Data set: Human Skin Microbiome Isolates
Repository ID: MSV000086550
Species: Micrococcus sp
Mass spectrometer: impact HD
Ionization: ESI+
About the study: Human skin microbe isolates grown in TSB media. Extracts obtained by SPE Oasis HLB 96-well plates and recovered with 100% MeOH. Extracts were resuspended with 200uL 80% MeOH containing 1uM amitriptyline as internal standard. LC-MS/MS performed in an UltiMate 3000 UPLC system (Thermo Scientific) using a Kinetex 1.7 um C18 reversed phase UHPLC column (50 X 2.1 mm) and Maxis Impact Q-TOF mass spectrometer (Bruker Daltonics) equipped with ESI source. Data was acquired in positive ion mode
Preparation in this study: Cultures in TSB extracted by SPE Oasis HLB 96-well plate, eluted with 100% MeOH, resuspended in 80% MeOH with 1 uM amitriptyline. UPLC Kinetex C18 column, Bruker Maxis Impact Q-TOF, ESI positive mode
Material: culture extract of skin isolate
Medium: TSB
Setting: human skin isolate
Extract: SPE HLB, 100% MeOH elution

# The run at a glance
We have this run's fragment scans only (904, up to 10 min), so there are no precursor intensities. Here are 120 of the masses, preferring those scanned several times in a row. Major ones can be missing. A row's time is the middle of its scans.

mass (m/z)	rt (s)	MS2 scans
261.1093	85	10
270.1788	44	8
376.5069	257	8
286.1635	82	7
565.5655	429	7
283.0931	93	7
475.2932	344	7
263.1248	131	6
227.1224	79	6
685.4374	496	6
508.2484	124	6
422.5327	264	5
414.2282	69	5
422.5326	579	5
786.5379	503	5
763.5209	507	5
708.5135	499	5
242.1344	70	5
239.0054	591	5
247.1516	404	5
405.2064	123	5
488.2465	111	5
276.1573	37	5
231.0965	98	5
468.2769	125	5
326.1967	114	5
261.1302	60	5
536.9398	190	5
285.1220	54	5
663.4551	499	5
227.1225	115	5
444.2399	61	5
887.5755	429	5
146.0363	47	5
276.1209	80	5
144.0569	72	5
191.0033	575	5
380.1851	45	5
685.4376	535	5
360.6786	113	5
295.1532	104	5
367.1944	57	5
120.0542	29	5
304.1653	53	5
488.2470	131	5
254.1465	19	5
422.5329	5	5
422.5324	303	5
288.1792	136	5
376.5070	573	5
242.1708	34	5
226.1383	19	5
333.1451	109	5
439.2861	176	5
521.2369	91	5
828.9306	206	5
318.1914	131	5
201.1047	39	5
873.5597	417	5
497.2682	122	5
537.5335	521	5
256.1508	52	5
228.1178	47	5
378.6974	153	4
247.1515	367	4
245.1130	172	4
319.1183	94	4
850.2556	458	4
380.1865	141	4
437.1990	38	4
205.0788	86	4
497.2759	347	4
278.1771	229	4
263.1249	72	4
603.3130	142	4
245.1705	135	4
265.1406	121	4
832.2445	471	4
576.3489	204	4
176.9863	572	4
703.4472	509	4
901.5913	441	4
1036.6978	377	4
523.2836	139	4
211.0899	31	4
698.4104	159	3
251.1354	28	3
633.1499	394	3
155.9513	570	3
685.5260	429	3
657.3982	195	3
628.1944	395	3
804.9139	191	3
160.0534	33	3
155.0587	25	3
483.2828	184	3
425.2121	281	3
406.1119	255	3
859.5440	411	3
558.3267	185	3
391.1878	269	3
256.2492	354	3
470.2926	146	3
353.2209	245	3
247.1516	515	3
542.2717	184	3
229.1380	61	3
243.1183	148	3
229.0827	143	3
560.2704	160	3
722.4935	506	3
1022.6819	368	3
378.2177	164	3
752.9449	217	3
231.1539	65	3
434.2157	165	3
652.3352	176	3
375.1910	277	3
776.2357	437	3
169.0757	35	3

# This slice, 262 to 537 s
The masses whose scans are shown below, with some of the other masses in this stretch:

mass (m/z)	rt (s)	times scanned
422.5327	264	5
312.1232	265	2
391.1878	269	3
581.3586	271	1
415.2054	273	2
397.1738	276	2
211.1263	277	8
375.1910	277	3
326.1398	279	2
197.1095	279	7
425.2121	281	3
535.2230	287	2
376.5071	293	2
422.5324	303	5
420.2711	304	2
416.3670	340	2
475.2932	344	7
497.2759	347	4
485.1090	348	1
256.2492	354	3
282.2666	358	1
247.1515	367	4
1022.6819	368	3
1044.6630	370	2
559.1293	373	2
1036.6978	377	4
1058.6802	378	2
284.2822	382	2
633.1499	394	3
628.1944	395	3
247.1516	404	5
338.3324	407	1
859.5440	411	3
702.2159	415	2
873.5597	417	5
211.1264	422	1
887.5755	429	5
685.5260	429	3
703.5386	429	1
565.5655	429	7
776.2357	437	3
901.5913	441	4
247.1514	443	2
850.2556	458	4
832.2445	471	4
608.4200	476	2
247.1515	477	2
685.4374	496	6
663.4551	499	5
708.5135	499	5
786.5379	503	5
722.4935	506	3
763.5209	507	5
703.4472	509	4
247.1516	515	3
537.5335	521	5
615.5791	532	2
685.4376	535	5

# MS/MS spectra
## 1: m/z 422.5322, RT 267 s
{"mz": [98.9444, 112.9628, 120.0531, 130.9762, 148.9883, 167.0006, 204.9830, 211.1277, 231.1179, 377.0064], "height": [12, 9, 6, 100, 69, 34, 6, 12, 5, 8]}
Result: Likely inorganic or metal-containing ion.

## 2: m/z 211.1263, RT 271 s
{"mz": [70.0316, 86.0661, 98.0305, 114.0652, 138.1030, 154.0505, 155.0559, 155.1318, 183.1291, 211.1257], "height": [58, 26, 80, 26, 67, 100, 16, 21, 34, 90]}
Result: No annotation.

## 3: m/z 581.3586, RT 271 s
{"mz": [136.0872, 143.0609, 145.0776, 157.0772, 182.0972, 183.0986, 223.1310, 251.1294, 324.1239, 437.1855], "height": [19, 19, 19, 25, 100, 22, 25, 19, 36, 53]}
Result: Fragments with one fitting formula: 143.0609 C9H7N2+, 136.0872 C7H10N3+.

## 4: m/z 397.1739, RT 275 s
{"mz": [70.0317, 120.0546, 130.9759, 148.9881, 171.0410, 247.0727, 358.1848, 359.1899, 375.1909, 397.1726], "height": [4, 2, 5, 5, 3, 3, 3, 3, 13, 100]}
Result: Best ion formula, uncertain: C20H26N2NaO5+. A better scan would help confirm this.

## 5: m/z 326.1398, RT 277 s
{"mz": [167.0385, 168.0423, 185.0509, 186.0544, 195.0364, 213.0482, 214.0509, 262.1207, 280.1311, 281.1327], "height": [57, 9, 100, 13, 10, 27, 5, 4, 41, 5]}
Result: Best ion formula, uncertain: C19H20NO4+. Much of the strong signal is not assigned to this ion.

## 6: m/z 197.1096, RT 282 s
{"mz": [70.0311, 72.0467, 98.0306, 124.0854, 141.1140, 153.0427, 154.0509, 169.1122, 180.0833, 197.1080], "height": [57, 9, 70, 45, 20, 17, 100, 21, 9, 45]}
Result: No annotation.

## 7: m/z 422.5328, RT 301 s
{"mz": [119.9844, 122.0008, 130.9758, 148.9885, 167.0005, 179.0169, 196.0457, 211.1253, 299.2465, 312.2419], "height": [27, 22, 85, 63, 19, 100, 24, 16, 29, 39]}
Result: Likely inorganic or metal-containing ion. A better scan would help confirm this.

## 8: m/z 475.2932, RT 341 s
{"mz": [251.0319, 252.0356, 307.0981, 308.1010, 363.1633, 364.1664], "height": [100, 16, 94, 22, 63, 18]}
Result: Best ion formula, uncertain: C26H35N8O+. Another ion of the same compound would help confirm this. Much of the strong signal is not assigned to this ion.

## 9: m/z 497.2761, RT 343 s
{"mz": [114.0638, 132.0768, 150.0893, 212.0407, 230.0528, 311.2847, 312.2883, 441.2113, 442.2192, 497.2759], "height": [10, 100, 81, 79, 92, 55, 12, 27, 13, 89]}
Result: Best ion formula, uncertain: C26H34N8NaO+. A better scan would help confirm this.

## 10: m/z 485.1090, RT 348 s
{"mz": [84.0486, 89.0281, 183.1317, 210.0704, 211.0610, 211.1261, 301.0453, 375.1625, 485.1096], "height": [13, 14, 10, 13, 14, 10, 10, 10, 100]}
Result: Likely siloxane background ion. A better scan would help confirm this.

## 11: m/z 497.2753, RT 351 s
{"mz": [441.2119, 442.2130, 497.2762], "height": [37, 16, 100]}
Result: Best ion formula, uncertain: C27H37N4O5+. A better scan would help confirm this.
Peak assignments:
- 441.2119 = C23H29N4O5+
- 497.2762 = C27H37N4O5+ precursor

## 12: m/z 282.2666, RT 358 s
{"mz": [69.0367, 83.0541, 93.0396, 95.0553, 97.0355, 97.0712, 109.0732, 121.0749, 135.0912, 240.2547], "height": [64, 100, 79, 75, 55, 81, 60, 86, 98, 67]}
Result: Mass differences fit C2H2O to 240.2547.

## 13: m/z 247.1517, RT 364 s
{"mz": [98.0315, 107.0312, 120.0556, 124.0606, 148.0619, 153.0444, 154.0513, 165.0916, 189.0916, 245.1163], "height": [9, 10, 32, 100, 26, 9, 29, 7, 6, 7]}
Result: Unassigned.

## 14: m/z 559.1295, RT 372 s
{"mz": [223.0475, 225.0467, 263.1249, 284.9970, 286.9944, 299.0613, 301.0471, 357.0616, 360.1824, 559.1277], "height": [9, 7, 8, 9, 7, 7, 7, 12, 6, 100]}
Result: Best ion formula, uncertain: C26H25ClN6NaO3S+. A better scan would help confirm this.
Candidates for C26H25ClN6O3S [M+Na]+, with the chance of each:
- N#CCCN(C1CCCC1)S(=O)(=O)c1ccc(Nc2ncc3c(n2)-c2ccc(Cl)cc2NC(=O)C3)cc1 0.08
- [C-]#[N+]CCN(C1CCCC1)S(=O)(=O)c1ccc(Nc2ncc3c(n2)-c2ccc(Cl)cc2NC(=O)C3)cc1 0.03
- none of these 0.89
Peak assignments:
- 286.9944 = C10H5ClN4NaO3+
- 357.0616 = C17H11ClN6Na+
- 360.1824 = C21H22N5O+
- 559.1277 = C26H25ClN6NaO3S+ precursor

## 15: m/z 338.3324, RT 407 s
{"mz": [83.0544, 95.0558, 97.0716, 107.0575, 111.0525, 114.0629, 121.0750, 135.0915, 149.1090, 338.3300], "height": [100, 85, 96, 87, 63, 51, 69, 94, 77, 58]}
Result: Fragments with one fitting formula: 135.0915 C8H11N2+.

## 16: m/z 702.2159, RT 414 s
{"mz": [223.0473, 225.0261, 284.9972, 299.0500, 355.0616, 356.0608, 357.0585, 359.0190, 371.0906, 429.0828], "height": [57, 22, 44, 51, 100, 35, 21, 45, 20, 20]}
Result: Tentative formulas, best first: C33H40N3O10S2+ 0.14.

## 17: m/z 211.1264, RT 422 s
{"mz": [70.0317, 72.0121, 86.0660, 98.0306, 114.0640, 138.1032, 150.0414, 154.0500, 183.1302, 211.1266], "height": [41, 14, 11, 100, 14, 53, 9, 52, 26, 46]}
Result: Mass differences fit CO to 183.1302.

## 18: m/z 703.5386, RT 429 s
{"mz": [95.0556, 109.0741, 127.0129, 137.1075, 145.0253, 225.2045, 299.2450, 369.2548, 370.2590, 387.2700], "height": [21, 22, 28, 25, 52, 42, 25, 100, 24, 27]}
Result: Fragments with one fitting formula: 137.1075 C8H13N2+.

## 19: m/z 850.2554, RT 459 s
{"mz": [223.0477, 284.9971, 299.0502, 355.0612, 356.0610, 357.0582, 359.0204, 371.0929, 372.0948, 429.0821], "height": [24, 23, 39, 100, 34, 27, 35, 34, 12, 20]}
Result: Best ion formula, uncertain: C42H44NO18+. Another ion of the same compound would help confirm this.
Peak assignments:
- 223.0477 = C10H9NO5+•
- 284.9971 = C6H7NO12+•
- 356.0610 = C14H14NO10+
- 429.0821 = C21H17O10+

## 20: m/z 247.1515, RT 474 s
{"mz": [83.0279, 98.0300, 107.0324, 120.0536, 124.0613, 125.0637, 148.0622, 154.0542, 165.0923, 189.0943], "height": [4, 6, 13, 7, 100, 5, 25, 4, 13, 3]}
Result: Unknown.

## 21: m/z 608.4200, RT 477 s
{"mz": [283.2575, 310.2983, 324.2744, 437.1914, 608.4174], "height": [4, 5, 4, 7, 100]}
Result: Best ion formula, uncertain: C31H64NO6P2+. A better scan would help confirm this.

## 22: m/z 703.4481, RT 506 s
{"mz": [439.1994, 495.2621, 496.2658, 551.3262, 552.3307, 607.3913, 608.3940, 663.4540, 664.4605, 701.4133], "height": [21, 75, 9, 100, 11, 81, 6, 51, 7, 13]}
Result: Best ion formula, uncertain: C42H65NaO5P+.
Peak assignments:
- 439.1994 = C24H33NaO4P+
- 495.2621 = C28H41NaO4P+
- 551.3262 = C32H49NaO4P+
- 607.3913 = C38H56O4P+
- 663.4540 = C42H64O4P+

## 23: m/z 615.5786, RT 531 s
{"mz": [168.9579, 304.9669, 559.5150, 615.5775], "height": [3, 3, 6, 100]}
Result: Likely inorganic or metal-containing ion. A better scan would help confirm this.

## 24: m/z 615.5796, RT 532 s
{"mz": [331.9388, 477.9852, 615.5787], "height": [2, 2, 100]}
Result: Likely inorganic or metal-containing ion. A better scan would help confirm this.

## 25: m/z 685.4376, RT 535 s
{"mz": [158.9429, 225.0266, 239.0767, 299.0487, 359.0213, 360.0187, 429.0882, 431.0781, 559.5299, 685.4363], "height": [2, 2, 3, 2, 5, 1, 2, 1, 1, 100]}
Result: Best ion formula, uncertain: C42H63NaO4P+. Another ion of the same compound would help confirm this.

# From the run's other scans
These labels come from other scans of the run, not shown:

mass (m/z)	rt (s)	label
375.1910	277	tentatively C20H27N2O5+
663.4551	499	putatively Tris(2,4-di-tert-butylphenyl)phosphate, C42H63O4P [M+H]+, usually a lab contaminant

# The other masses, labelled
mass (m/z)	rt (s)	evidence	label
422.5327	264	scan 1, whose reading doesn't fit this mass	not assigned
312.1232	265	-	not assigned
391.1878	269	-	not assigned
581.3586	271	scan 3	not assigned
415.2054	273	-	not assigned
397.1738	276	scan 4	tentatively C20H26N2NaO5+
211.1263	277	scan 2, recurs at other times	not assigned (perhaps background, or a peak's tail)
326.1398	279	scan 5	tentatively C19H20NO4+ (the spectrum may be mixed)
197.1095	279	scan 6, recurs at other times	not assigned (perhaps background, or a peak's tail)
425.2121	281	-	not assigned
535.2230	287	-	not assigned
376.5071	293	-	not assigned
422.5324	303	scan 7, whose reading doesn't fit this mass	not assigned
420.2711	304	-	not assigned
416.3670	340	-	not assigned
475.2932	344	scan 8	tentatively C26H35N8O+ (the spectrum may be mixed)
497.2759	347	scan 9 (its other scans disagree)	tentatively C26H34N8NaO+
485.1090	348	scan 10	probably a siloxane background ion
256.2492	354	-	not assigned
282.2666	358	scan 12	not assigned
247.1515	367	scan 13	not assigned
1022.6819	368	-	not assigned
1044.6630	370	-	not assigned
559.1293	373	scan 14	tentatively C26H25ClN6NaO3S+
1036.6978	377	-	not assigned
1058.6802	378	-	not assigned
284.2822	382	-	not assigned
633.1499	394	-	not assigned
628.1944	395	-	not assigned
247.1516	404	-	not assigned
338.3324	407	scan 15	not assigned
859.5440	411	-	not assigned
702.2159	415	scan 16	not assigned
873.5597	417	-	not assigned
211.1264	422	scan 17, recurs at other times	not assigned (perhaps background, or a peak's tail)
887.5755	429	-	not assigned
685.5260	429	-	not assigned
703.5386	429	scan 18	not assigned
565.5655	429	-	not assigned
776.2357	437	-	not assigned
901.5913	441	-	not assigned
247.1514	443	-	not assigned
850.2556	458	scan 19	tentatively C42H44NO18+
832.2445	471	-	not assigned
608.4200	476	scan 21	tentatively C31H64NO6P2+
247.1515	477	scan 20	not assigned
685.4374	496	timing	probably [M+Na]+ of the molecule that gives 663.4551 (putatively Tris(2,4-di-tert-butylphenyl)phosphate), usually a lab contaminant
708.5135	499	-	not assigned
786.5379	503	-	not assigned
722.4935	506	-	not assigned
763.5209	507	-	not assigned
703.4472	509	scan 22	tentatively C42H65NaO5P+
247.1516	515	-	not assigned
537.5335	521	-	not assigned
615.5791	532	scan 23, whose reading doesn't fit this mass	not assigned
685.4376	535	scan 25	tentatively C42H63NaO4P+

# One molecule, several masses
- At 499 s, 2 masses probably come from one molecule, putatively Tris(2,4-di-tert-butylphenyl)phosphate (C42H63O4P), usually a lab contaminant: 663.4551 [M+H]+ and 685.4374 [M+Na]+.